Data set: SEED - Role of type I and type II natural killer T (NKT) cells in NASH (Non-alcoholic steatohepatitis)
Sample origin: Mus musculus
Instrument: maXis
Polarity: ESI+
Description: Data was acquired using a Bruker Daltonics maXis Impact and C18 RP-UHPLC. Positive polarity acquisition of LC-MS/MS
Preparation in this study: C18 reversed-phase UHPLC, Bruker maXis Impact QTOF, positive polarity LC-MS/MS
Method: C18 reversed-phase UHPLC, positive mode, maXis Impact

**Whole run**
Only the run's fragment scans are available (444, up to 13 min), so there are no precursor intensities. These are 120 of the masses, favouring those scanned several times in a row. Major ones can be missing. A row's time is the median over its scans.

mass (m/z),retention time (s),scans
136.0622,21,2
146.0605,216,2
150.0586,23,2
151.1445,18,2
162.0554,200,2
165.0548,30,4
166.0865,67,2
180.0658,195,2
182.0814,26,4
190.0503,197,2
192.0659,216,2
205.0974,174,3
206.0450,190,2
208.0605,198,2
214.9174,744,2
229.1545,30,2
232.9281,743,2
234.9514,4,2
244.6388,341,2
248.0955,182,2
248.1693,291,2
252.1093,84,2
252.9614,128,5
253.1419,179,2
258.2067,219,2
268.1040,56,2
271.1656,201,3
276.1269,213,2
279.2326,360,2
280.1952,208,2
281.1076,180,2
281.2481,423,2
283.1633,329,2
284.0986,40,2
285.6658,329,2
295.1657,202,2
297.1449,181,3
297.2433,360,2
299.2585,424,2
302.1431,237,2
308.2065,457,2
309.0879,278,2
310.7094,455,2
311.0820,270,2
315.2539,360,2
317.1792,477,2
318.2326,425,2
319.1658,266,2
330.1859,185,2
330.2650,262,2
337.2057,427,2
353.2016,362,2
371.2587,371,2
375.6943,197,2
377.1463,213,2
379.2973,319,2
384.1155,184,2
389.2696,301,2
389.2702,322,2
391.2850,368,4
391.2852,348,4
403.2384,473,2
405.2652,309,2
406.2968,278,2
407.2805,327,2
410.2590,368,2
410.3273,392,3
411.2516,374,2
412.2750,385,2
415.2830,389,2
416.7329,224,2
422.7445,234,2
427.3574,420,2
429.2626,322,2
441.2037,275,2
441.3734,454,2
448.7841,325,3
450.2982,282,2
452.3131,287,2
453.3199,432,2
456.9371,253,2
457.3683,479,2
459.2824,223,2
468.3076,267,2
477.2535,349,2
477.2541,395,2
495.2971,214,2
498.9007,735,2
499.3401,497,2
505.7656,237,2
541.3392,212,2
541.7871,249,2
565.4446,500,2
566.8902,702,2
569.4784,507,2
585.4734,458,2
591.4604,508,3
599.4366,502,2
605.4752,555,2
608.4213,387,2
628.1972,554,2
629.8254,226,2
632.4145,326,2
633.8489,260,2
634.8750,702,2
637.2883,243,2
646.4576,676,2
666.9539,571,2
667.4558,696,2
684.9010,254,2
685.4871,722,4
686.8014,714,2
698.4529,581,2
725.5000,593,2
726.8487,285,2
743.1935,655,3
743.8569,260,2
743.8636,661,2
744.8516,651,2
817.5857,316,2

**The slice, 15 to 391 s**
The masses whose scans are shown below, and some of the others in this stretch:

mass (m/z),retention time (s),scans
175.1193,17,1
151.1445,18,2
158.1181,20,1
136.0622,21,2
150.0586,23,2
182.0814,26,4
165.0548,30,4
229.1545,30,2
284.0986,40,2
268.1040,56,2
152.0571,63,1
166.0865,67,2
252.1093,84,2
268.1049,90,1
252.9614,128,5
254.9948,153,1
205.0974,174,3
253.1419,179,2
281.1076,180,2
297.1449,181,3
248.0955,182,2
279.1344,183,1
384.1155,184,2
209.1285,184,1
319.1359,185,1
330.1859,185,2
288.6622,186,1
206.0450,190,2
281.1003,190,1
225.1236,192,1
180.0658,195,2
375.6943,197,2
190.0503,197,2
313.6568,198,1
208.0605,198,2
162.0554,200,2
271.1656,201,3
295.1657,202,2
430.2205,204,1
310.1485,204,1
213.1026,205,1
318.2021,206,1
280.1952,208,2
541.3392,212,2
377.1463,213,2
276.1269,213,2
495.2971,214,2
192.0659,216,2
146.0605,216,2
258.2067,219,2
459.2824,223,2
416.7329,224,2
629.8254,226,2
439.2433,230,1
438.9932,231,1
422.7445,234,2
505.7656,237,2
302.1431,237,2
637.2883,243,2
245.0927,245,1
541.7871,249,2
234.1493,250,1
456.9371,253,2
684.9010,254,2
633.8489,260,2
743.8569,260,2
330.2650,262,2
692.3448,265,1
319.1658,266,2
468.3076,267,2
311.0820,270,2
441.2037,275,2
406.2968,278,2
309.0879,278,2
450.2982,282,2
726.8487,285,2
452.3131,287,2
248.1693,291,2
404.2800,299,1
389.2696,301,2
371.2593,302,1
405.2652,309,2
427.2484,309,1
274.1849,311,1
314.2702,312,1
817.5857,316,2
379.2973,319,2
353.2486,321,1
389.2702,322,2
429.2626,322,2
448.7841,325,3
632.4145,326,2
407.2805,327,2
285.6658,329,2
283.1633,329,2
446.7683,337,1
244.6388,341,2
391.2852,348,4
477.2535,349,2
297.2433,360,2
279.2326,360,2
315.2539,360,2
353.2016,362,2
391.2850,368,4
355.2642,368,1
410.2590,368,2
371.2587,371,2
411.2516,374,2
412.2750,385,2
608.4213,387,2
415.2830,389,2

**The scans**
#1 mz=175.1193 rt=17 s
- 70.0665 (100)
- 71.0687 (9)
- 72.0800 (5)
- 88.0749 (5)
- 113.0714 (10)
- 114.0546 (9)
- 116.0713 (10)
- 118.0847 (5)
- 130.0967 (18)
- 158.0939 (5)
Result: [M+H]+ of C6H14N4O2, probably Arginine, NC(N)=NCCCC(N)C(=O)O.

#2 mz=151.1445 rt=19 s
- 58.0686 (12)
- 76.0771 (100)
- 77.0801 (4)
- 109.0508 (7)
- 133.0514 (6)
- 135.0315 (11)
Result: Ion formula probably C6H19N2O2+. The call may need more than this one scan.

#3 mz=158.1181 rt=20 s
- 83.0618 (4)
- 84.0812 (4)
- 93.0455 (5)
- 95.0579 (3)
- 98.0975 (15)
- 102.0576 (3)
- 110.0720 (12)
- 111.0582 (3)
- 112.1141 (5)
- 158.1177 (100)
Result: Ion formula probably C8H16NO2+.

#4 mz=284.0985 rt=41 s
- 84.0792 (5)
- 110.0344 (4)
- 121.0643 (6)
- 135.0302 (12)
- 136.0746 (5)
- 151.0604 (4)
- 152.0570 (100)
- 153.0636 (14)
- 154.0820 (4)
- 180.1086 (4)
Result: C10H14N5O5+; most likely C10H13N5O5 as [M+H]+. No structure assigned.
Fragment ions:
151.0604: C5H11O5+
152.0570: C5H6N5O+
Chance of each structure for C10H13N5O5 [M+H]+:
41% Guanosine, Nc1nc2c(ncn2C2OC(CO)C(O)C2O)c(=O)[nH]1
59% something else

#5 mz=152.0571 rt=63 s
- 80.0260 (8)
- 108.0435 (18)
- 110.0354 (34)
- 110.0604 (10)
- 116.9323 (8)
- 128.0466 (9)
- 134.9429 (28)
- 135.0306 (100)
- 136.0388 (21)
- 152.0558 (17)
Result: Composition C5H6N5O+; not identified further.
Fragment ions:
108.0435: C4H4N4+•
110.0354: C4H4N3O+
135.0306: C5H3N4O+
136.0388: C5H4N4O+•
152.0558: C5H6N5O+ (precursor)

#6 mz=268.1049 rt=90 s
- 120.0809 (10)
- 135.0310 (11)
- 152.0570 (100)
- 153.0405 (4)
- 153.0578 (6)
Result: Level 2: 2'-Deoxyguanosine | C10H13N5O4 | [M+H]+ | N=c1nc(O)c2ncn(C3CC(O)C(CO)O3)c2[nH]1.
Fragment ions:
135.0310: C5H3N4O+
152.0570: C5H6N5O+ (piece *n1cnc2c(O)nc(=N)[nH]c21)
153.0405: C5H5N4O2+

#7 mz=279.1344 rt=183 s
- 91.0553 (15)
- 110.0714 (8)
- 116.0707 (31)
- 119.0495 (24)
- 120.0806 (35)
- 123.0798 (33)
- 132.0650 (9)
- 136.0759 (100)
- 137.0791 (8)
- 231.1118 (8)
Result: [M+H]+ of C14H18N2O4; a weak lead is tyrosyl-proline, NC(Cc1ccc(O)cc1)C(=O)N1CCCC1C(=O)O or something close to it. Class: Carboxylic acids and derivatives.
Fragment ions:
91.0553: C7H7+
116.0707: C5H10NO2+
119.0495: C8H7O+
120.0806: C8H10N+
132.0650: C5H10NO3+
136.0759: C8H10NO+

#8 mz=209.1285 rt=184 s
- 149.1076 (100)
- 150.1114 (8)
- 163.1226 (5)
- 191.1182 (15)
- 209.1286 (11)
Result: Composition C11H17N2O2+; not identified further.
Fragment ions:
149.1076: C9H13N2+
163.1226: C10H15N2+
191.1182: C11H15N2O+
209.1286: C11H17N2O2+ (precursor)

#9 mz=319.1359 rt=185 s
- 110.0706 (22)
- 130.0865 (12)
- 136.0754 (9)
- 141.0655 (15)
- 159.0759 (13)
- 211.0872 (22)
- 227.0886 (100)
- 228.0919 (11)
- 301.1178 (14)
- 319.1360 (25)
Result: Low-mass fragments fit 141.0655 C6H9N2O2+. Formula: undetermined. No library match.

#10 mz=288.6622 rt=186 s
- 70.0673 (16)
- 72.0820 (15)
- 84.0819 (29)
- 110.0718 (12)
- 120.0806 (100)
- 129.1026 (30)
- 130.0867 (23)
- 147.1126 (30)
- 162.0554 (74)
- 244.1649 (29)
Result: Formula: undetermined. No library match.

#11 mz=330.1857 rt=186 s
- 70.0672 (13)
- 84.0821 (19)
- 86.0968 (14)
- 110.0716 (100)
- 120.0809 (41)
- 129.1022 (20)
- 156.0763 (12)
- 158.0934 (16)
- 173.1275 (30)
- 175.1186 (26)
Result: Composition C15H28N3O3S+; not identified further. This ion alone may not settle the call.
Fragment ions:
86.0968: C5H12N+
110.0716: C5H8N3+
120.0809: C8H10N+
129.1022: C6H13N2O+
156.0763: C6H10N3O2+
158.0934: C6H12N3O2+

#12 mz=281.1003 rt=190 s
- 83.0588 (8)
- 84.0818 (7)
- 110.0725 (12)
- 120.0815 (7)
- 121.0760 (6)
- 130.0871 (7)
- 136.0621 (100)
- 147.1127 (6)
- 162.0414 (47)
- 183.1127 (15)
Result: Low-mass fragments fit 147.1127 C6H15N2O2+, 136.0621 C5H6N5+, 130.0871 C6H12NO2+, 121.0760 C7H9N2+, 120.0815 C8H10N+, 84.0818 C5H10N+. Candidate ion formulas, none certain: C10H13N6O4+ 0.08. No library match.

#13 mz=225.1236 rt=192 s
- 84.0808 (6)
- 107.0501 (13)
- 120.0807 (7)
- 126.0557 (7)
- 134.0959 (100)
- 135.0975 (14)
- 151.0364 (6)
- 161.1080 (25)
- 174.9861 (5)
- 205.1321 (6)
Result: Ion formula probably C11H17N2O3+. The call may need more than this one scan.
Fragment ions:
84.0808: C5H10N+
107.0501: C7H7O+
120.0807: C8H10N+
126.0557: C6H8NO2+
134.0959: C9H12N+
161.1080: C10H13N2+
Chance of each structure for C11H16N2O3 [M+H]+:
33% 2-amino-6-(2-formylpyrrol-1-yl)hexanoic acid, NC(CCCCn1cccc1C=O)C(=O)O
67% something else

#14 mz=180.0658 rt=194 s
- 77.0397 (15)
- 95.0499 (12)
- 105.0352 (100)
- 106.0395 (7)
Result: Composition C9H10NO3+; not identified further. This scan alone may not settle the call. Some main peaks are unassigned, so the spectrum may be mixed.

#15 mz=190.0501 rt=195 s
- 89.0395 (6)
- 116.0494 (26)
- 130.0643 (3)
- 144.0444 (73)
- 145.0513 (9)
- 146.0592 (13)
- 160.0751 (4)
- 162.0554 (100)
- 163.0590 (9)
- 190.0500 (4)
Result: [M+H]+ of C10H7NO3, probably Kynurenic acid, O=C(O)c1cc(=O)c2ccccc2[nH]1.
Fragment ions:
89.0395: C7H5+
116.0494: C8H6N+
144.0444: C9H6NO+
162.0554: C9H8NO2+
190.0500: C10H8NO3+ (precursor)
Chance of each structure for C10H7NO3 [M+H]+:
77% Kynurenic acid, O=C(O)c1cc(=O)c2ccccc2[nH]1
5% 8-hydroxy-2-quinolinecarboxylic acid, O=C(O)c1ccc2cccc(O)c2n1
18% something else

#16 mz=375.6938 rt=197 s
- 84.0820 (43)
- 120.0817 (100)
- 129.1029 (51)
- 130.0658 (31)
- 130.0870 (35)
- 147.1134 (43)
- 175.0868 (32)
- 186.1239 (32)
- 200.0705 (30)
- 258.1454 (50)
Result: Low-mass fragments fit 147.1134 C6H15N2O2+, 130.0870 C6H12NO2+, 130.0658 C9H8N+, 129.1029 C6H13N2O+, 120.0817 C8H10N+. Formula: undetermined. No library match.

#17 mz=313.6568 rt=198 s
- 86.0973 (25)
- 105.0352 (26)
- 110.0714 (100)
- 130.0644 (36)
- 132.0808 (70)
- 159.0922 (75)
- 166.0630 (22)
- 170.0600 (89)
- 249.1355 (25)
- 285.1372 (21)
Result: Low-mass fragments fit 110.0714 C5H8N3+, 86.0973 C5H12N+. Formula: undetermined. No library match.

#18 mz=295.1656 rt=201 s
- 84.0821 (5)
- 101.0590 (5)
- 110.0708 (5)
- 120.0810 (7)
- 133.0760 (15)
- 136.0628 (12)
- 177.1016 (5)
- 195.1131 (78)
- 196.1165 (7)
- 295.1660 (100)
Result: Ion formula probably C15H23N2O4+.
Fragment ions:
101.0590: C5H9O2+
120.0810: C8H10N+
133.0760: C8H9N2+
136.0628: C7H8N2O+•
195.1131: C10H15N2O2+
295.1660: C15H23N2O4+ (precursor)

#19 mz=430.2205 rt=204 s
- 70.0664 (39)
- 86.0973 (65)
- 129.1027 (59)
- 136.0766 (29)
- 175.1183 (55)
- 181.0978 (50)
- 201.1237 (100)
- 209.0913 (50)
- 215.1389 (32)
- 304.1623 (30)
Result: Low-mass fragments fit 136.0766 C8H10NO+, 129.1027 C6H13N2O+, 86.0973 C5H12N+. Formula: undetermined. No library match.

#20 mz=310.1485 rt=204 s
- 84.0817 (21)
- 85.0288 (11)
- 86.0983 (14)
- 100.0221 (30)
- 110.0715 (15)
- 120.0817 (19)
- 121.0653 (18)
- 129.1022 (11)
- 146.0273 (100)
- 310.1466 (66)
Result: Ion formula probably C16H24NO3S+. This scan alone may not settle the call.
Fragment ions:
84.0817: C5H10N+
85.0288: C4H5O2+
100.0221: C4H6NS+
120.0817: C8H10N+
121.0653: C8H9O+
146.0273: C5H8NO2S+
310.1466: C16H24NO3S+ (precursor)
Chance of each structure for C16H23NO3S [M+H]+:
21% CCC(C)(C)c1ccc(OCC2NC(C(=O)O)CS2)cc1
4% Cc1ccc(C(C)(C)C)c(OCC2NC(C(=O)O)CS2)c1
75% something else

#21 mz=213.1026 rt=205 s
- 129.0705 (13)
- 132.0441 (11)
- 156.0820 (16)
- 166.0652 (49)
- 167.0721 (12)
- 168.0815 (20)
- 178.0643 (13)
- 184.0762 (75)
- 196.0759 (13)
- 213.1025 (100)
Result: Precursor loses NH3 to 196.0759, CH3NO to 168.0815. Candidate ion formulas, none certain: C13H13N2O+ 0.98. The first would be C13H12N2O as [M+H]+. Assuming C13H13N2O+: fragment formulas: 196.0759 C13H10NO+, 184.0762 C12H10NO+, 168.0815 C12H10N+, 166.0652 C12H8N+, 156.0820 C11H10N+, 132.0441 C8H6NO+, 129.0705 C10H9+. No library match.

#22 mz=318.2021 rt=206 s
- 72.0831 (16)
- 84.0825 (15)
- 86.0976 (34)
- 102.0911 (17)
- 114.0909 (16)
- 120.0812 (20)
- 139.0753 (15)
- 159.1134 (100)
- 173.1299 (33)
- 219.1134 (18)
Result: Ion formula probably C14H28N3O5+. This ion alone may not settle the call.
Fragment ions:
86.0976: C5H12N+
102.0911: C5H12NO+
114.0909: C6H12NO+
120.0812: C8H10N+
139.0753: C8H11O2+
159.1134: C7H15N2O2+
173.1299: C8H17N2O2+
219.1134: C12H15N2O2+

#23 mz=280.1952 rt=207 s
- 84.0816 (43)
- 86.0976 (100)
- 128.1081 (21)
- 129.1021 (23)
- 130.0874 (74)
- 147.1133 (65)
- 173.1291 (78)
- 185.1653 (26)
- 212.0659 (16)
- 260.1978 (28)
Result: Formula: undetermined. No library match.

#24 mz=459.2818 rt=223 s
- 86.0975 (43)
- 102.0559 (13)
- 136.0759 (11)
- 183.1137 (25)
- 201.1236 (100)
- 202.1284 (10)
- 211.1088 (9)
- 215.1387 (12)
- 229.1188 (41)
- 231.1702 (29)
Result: C21H39N4O7+; most likely C21H38N4O7 as [M+H]+. No structure assigned.
Fragment ions:
86.0975: C5H12N+
102.0559: C4H8NO2+
136.0759: C8H10NO+
183.1137: C9H15N2O2+
201.1236: C9H17N2O3+
211.1088: C10H15N2O3+
215.1387: C10H19N2O3+
229.1188: C10H17N2O4+
231.1702: C11H23N2O3+
Chance of each structure for C21H38N4O7 [M+H]+:
11% CC(C)CC(NC(=O)C(NC(=O)C(N)CCC(=O)O)C(C)C)C(=O)NC(C(=O)O)C(C)C (in silico)
4% CCC(C)C(NC(=O)C(NC(=O)C(N)CCC(=O)O)C(C)C)C(=O)NC(C(=O)O)C(C)C (in silico)
85% something else

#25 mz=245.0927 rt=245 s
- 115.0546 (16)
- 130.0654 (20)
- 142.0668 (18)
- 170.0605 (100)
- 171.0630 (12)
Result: C13H13N2O3+; most likely C13H12N2O3 as [M+H]+. No structure assigned.
Fragment ions:
115.0546: C9H7+
130.0654: C9H8N+
170.0605: C11H8NO+

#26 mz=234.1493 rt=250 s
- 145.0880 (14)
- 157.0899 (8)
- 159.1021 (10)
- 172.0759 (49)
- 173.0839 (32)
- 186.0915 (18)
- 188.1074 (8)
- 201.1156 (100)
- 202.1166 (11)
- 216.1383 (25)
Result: Composition C14H20NO2+; not identified further.
Fragment ions:
172.0759: C11H10NO+
173.0839: C11H11NO+•
186.0915: C12H12NO+
188.1074: C12H14NO+
201.1156: C13H15NO+•
216.1383: C14H18NO+

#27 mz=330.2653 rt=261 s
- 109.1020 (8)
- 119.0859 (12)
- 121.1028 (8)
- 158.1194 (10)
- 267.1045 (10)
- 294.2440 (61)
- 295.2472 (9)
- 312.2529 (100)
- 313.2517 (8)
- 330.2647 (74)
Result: Composition C18H36NO4+; not identified further.
Fragment ions:
109.1020: C8H13+
119.0859: C9H11+
294.2440: C18H32NO2+
312.2529: C18H34NO3+
330.2647: C18H36NO4+ (precursor)
Chance of each structure for C18H35NO4 [M+H]+:
5% CC1NC(CCCCCCCCCC(O)CC(=O)O)CCC1O
95% something else

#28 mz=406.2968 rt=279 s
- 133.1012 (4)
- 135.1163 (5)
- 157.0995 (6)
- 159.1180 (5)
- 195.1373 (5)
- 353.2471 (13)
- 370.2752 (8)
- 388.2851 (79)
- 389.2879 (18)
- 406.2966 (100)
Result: C24H40NO4+; most likely C24H39NO4 as [M+H]+. No structure assigned.
Fragment ions:
133.1012: C10H13+
135.1163: C10H15+
159.1180: C12H15+
353.2471: C24H33O2+
370.2752: C24H36NO2+
388.2851: C24H38NO3+
406.2966: C24H40NO4+ (precursor)
Chance of each structure for C24H39NO4 [M+H]+:
13% CC(CCC(=O)O)C1CCC2C3C(=NO)CC4CC(O)CCC4(C)C3CCC12C
10% CC(CCC(=O)O)C1CCC2C3NC(=O)CC4CC(O)CCC4(C)C3CCC12C
6% CC(CCC(=O)O)C1CCC2C3CCC4CC(O)CCC4(C)C3CC(=O)NC12C
6% CC(CCC(=O)O)C1CCC2C3C(N)C(=O)C4CC(O)CCC4(C)C3CCC12C (in silico)
4% CC(CCC(=O)O)C1CCC2C1(C)CCC1C3(C)CCC(O)CC3CC(=O)C12N
61% something else

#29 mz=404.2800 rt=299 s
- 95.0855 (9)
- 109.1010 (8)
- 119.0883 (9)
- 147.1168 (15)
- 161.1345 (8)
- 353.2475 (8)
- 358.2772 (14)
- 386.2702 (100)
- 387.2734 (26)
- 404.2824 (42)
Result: Composition C24H38NO4+; not identified further.
Fragment ions:
95.0855: C7H11+
109.1010: C8H13+
147.1168: C11H15+
386.2702: C24H36NO3+
404.2824: C24H38NO4+ (precursor)

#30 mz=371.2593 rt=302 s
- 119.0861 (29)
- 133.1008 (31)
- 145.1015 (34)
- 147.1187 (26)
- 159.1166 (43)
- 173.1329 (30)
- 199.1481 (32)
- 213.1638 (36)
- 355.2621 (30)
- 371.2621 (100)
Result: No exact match. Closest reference: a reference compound, CC(CC(O)C(=O)O)C1CCC2C3C(O)CC4CC(O)CCC4(C)C3CCC12C ([M+H-2H2O]+ 373.2737), shifted by -2.0157 (-H2). Ion formula C24H35O3+. Treat the relationship as a lead only.
Fragment ions:
119.0861: C9H11+
133.1008: C10H13+
145.1015: C11H13+
159.1166: C12H15+
173.1329: C13H17+
199.1481: C15H19+
213.1638: C16H21+
371.2621: C24H35O3+ (precursor)

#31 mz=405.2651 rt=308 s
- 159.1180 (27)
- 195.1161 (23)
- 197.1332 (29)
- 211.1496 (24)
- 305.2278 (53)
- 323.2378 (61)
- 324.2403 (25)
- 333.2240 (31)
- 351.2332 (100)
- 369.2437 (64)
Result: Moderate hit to 3a-7,12-diketo-cholanic-acid, CC(CCC(=O)O)C1CCC2C3C(=O)CC4CC(O)CCC4(C)C3CC(=O)C12C; C24H36O5 as [M+H]+. The formula is firmer than the structure.
Fragment ions:
159.1180: C12H15+
197.1332: C15H17+
211.1496: C16H19+
305.2278: C23H29+
323.2378: C23H31O+
351.2332: C24H31O2+
369.2437: C24H33O3+

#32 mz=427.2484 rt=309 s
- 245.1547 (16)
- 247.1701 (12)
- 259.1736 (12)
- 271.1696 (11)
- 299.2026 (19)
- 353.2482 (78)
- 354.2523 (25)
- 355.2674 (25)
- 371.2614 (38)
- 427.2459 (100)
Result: Elutes with scan 31, and the two masses fit one molecule, C24H36O5, as [M+H]+ there and [M+Na]+ here. [M+Na]+ of C24H36O5; probably 3a-7,12-diketo-cholanic-acid, CC(CCC(=O)O)C1CCC2C3C(=O)CC4CC(O)CCC4(C)C3CC(=O)C12C or a near isomer. Class: Steroids and steroid derivatives. This ion alone may not settle the call.
Fragment ions:
245.1547: C16H21O2+
247.1701: C16H23O2+
271.1696: C18H23O2+
299.2026: C20H27O2+
353.2482: C24H33O2+
427.2459: C24H36NaO5+ (precursor)

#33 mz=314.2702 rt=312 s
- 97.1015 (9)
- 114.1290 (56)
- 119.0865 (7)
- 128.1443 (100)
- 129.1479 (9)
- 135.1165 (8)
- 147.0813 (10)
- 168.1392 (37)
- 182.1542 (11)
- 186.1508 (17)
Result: Composition C18H36NO3+; not identified further.
Fragment ions:
97.1015: C7H13+
114.1290: C7H16N+
119.0865: C9H11+
128.1443: C8H18N+
135.1165: C10H15+
147.0813: C10H11O+
168.1392: C10H18NO+
182.1542: C11H20NO+

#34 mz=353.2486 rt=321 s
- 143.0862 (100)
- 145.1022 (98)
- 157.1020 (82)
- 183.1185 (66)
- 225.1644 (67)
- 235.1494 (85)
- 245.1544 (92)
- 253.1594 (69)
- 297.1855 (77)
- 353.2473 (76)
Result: Composition C24H33O2+; not identified further. Possibly formed in the source.
Fragment ions:
143.0862: C11H11+
145.1022: C11H13+
157.1020: C12H13+
225.1644: C17H21+
235.1494: C18H19+
245.1544: C16H21O2+
253.1594: C18H21O+
297.1855: C20H25O2+
353.2473: C24H33O2+ (precursor)

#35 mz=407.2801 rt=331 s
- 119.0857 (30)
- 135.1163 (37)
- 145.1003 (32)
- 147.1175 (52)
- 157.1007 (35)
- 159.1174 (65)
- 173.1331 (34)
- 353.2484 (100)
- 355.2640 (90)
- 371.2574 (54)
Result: Composition C24H39O5+; not identified further. Class: Steroids and steroid derivatives.
Fragment ions:
119.0857: C9H11+
135.1163: C10H15+
147.1175: C11H15+
157.1007: C12H13+
159.1174: C12H15+
173.1331: C13H17+
353.2484: C24H33O2+
371.2574: C24H35O3+

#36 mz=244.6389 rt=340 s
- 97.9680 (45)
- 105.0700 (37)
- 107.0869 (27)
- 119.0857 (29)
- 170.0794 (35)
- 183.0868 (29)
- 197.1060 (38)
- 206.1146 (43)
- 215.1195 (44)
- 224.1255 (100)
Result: Formula: undetermined. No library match.

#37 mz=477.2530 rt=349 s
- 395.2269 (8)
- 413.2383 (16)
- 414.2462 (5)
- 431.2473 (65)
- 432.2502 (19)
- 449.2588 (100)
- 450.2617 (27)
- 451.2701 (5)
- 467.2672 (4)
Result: Precursor loses CO to 449.2588, CH2O2 to 431.2473, CH2O2 + H2O to 413.2383. Formula: undetermined. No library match.

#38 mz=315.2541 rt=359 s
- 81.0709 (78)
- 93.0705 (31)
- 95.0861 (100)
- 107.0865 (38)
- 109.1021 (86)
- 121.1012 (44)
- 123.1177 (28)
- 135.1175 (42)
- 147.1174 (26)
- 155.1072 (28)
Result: C18H35O4+; most likely C18H34O4 as [M+H]+. No structure assigned.
Fragment ions:
81.0709: C6H9+
93.0705: C7H9+
95.0861: C7H11+
107.0865: C8H11+
109.1021: C8H13+
121.1012: C9H13+
123.1177: C9H15+
135.1175: C10H15+
147.1174: C11H15+
155.1072: C9H15O2+
Chance of each structure for C18H34O4 [M+H]+:
11% 18-hydroxy-(9,10)-epoxy-octadecanoate, O=C(O)CCCCCCCC1OC1CCCCCCCCO
89% something else

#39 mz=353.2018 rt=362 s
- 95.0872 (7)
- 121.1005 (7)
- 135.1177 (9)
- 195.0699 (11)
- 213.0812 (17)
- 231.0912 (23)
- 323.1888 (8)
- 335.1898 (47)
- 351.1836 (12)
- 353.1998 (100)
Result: Low-mass fragments fit 135.1177 C10H15+. Candidate ion formulas, none certain: C17H29N4O2S+ 0.08. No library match.

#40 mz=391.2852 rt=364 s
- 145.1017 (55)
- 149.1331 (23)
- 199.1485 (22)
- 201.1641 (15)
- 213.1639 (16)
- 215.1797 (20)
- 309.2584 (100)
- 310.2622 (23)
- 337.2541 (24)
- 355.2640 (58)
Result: Putatively 12-Ketolithocholic acid (C24H38O4, [M+H]+): CC(CCC(=O)O)C1CCC2C3CCC4CC(O)CCC4(C)C3CC(=O)C12C Stereochemistry is not determined.
Fragment ions:
145.1017: C11H13+
149.1331: C11H17+
199.1485: C15H19+
201.1641: C15H21+
213.1639: C16H21+
215.1797: C16H23+
309.2584: C23H33+
337.2541: C24H33O+
355.2640: C24H35O2+

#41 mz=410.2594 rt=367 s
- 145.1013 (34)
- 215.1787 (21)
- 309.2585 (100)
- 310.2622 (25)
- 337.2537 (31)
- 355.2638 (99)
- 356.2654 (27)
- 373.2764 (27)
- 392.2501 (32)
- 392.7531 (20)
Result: Precursor loses H2O to 392.2501. Candidate ion formulas, none certain: C25H33FN3O+ 0.54. The first would be C25H32FN3O as [M+H]+. Assuming C25H33FN3O+: fragments: 392.2501 C25H31FN3+, 337.2537 C24H33O+, 309.2585 C23H33+, 145.1013 C11H13+. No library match.

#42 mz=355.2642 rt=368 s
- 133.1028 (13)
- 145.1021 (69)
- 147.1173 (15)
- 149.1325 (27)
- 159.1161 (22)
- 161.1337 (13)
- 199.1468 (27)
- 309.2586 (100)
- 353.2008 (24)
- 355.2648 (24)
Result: Comes out with scan 40, and the two masses fit one molecule, C24H38O4, as [M+H]+ there and [M+H-2H2O]+ here. The ion is then C24H35O2+.
Fragment ions:
145.1021: C11H13+
147.1173: C11H15+
149.1325: C11H17+
161.1337: C12H17+
309.2586: C23H33+
355.2648: C24H35O2+ (precursor)

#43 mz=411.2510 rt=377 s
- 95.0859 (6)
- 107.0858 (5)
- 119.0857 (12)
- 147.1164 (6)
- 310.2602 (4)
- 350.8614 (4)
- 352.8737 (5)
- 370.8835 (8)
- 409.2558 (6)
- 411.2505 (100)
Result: Ion formula probably C24H36NaO4+. This scan alone may not settle the call.
Fragment ions:
95.0859: C7H11+
107.0858: C8H11+
119.0857: C9H11+
147.1164: C11H15+
411.2505: C24H36NaO4+ (precursor)

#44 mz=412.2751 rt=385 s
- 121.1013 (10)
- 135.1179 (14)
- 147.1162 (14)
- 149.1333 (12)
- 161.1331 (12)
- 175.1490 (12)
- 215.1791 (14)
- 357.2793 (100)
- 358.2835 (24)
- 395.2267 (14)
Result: Low-mass fragments fit 161.1331 C12H17+, 149.1333 C11H17+, 135.1179 C10H15+, 121.1013 C9H13+. Formula: undetermined. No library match.

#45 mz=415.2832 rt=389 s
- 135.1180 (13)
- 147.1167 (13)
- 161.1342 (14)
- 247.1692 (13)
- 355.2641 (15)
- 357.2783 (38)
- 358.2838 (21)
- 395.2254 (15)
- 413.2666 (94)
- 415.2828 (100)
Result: Composition C24H40NaO4+; not identified further.

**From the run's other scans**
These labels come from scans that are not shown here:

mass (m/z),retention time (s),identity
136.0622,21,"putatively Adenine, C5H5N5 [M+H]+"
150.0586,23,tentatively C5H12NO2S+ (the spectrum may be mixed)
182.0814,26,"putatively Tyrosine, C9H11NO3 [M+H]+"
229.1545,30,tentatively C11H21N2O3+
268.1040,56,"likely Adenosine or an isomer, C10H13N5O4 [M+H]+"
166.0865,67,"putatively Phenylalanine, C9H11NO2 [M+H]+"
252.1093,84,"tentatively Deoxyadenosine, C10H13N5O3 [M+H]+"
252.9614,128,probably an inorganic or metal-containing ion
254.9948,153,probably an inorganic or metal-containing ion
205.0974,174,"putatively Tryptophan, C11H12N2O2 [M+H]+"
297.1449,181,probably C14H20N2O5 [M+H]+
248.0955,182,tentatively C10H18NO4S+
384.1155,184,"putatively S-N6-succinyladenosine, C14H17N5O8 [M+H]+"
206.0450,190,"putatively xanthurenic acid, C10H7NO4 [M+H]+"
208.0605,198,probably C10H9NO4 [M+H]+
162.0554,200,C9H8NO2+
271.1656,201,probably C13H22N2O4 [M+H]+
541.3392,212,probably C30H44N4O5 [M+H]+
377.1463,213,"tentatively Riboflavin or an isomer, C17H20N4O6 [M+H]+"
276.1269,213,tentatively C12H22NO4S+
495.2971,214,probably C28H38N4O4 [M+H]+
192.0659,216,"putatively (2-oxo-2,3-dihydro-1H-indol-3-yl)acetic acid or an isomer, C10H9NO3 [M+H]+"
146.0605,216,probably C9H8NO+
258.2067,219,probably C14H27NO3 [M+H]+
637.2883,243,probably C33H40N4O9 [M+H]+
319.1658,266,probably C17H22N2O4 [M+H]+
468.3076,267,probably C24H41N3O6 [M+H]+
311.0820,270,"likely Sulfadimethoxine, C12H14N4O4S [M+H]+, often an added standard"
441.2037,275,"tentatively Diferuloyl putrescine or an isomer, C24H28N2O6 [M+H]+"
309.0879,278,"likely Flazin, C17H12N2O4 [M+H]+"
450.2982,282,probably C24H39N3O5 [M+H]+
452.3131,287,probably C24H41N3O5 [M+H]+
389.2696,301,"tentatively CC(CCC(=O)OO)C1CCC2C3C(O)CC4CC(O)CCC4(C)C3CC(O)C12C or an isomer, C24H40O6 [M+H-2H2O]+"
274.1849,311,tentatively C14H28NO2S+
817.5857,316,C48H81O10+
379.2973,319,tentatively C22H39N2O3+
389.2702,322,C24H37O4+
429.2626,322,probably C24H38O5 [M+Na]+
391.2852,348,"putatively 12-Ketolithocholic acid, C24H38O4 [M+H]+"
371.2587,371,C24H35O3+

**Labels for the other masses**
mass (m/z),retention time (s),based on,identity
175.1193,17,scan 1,"likely Arginine, C6H14N4O2 [M+H]+"
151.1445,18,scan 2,tentatively C6H19N2O2+
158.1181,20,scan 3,tentatively C8H16NO2+
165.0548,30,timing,probably [M+H-NH3]+ of the molecule that gives 182.0814 (putatively Tyrosine)
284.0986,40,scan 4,probably C10H13N5O5 [M+H]+
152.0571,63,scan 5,C5H6N5O+
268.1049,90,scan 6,"putatively 2'-Deoxyguanosine, C10H13N5O4 [M+H]+"
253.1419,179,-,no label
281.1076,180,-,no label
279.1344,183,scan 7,"tentatively tyrosyl-proline or an isomer, C14H18N2O4 [M+H]+"
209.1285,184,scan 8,C11H17N2O2+
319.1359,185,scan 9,no label
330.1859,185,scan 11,probably C15H28N3O3S+
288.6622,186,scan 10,no label
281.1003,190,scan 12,no label
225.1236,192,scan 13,tentatively C11H17N2O3+
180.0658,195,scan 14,probably C9H10NO3+ (the spectrum may be mixed)
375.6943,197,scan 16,no label
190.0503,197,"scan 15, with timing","likely Kynurenic acid, C10H7NO3 [M+H]+, though it may just be [M+H-H2O]+ of the molecule that gives 208.0605 (C10H9NO4)"
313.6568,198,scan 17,no label
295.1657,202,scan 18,tentatively C15H23N2O4+
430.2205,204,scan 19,no label
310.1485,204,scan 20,tentatively C16H24NO3S+
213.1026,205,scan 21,no label
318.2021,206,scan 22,tentatively C14H28N3O5+
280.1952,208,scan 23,no label
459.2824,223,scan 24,probably C21H38N4O7 [M+H]+
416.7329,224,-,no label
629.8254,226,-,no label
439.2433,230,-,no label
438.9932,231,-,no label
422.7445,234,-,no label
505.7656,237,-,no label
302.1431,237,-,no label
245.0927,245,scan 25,probably C13H12N2O3 [M+H]+
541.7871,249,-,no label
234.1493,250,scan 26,C14H20NO2+
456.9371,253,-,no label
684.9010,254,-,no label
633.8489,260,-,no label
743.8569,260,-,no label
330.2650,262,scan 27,C18H36NO4+
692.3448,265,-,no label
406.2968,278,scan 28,probably C24H39NO4 [M+H]+
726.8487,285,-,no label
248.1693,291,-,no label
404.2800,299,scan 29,C24H38NO4+
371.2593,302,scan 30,C24H35O3+
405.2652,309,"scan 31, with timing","probably [M+H]+ of the molecule that gives 427.2484 (likely 3a-7,12-diketo-cholanic-acid or an isomer)"
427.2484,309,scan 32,"likely 3a-7,12-diketo-cholanic-acid or an isomer, C24H36O5 [M+Na]+"
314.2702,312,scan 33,C18H36NO3+
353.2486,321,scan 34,C24H33O2+
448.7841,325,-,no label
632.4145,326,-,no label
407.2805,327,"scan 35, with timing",probably [M+H]+ of the molecule that gives 429.2626 (C24H38O5)
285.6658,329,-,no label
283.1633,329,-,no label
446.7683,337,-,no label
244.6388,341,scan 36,no label
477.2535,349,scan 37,no label
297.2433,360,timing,probably [M+H-H2O]+ of the molecule that gives 315.2539 (C18H34O4)
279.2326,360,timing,probably [M+H-2H2O]+ of the molecule that gives 315.2539 (C18H34O4)
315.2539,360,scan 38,probably C18H34O4 [M+H]+
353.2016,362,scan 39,no label
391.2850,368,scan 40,"putatively 12-Ketolithocholic acid, C24H38O4 [M+H]+"
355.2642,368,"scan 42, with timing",probably [M+H-2H2O]+ of the molecule that gives 391.2850 (putatively 12-Ketolithocholic acid)
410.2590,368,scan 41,no label
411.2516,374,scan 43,tentatively C24H36NaO4+
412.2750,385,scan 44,no label
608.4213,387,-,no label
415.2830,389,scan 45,probably C24H40NaO4+

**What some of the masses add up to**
- At 26 s, 2 masses probably come from one molecule, putatively Tyrosine (C9H11NO3): 182.0814 [M+H]+ and 165.0548 [M+H-NH3]+.
- At 309 s, 2 masses probably come from one molecule, likely 3a-7,12-diketo-cholanic-acid or an isomer (C24H36O5): 427.2484 [M+Na]+ and 405.2652 [M+H]+.
- At 322 s, 2 masses probably come from one molecule, C24H38O5: 429.2626 [M+Na]+ and 407.2805 [M+H]+.
- At 360 s, 3 masses probably come from one molecule, C18H34O4: 315.2539 [M+H]+, 297.2433 [M+H-H2O]+ and 279.2326 [M+H-2H2O]+.
- At 368 s, 2 masses probably come from one molecule, putatively 12-Ketolithocholic acid (C24H38O4): 391.2850 [M+H]+ and 355.2642 [M+H-2H2O]+.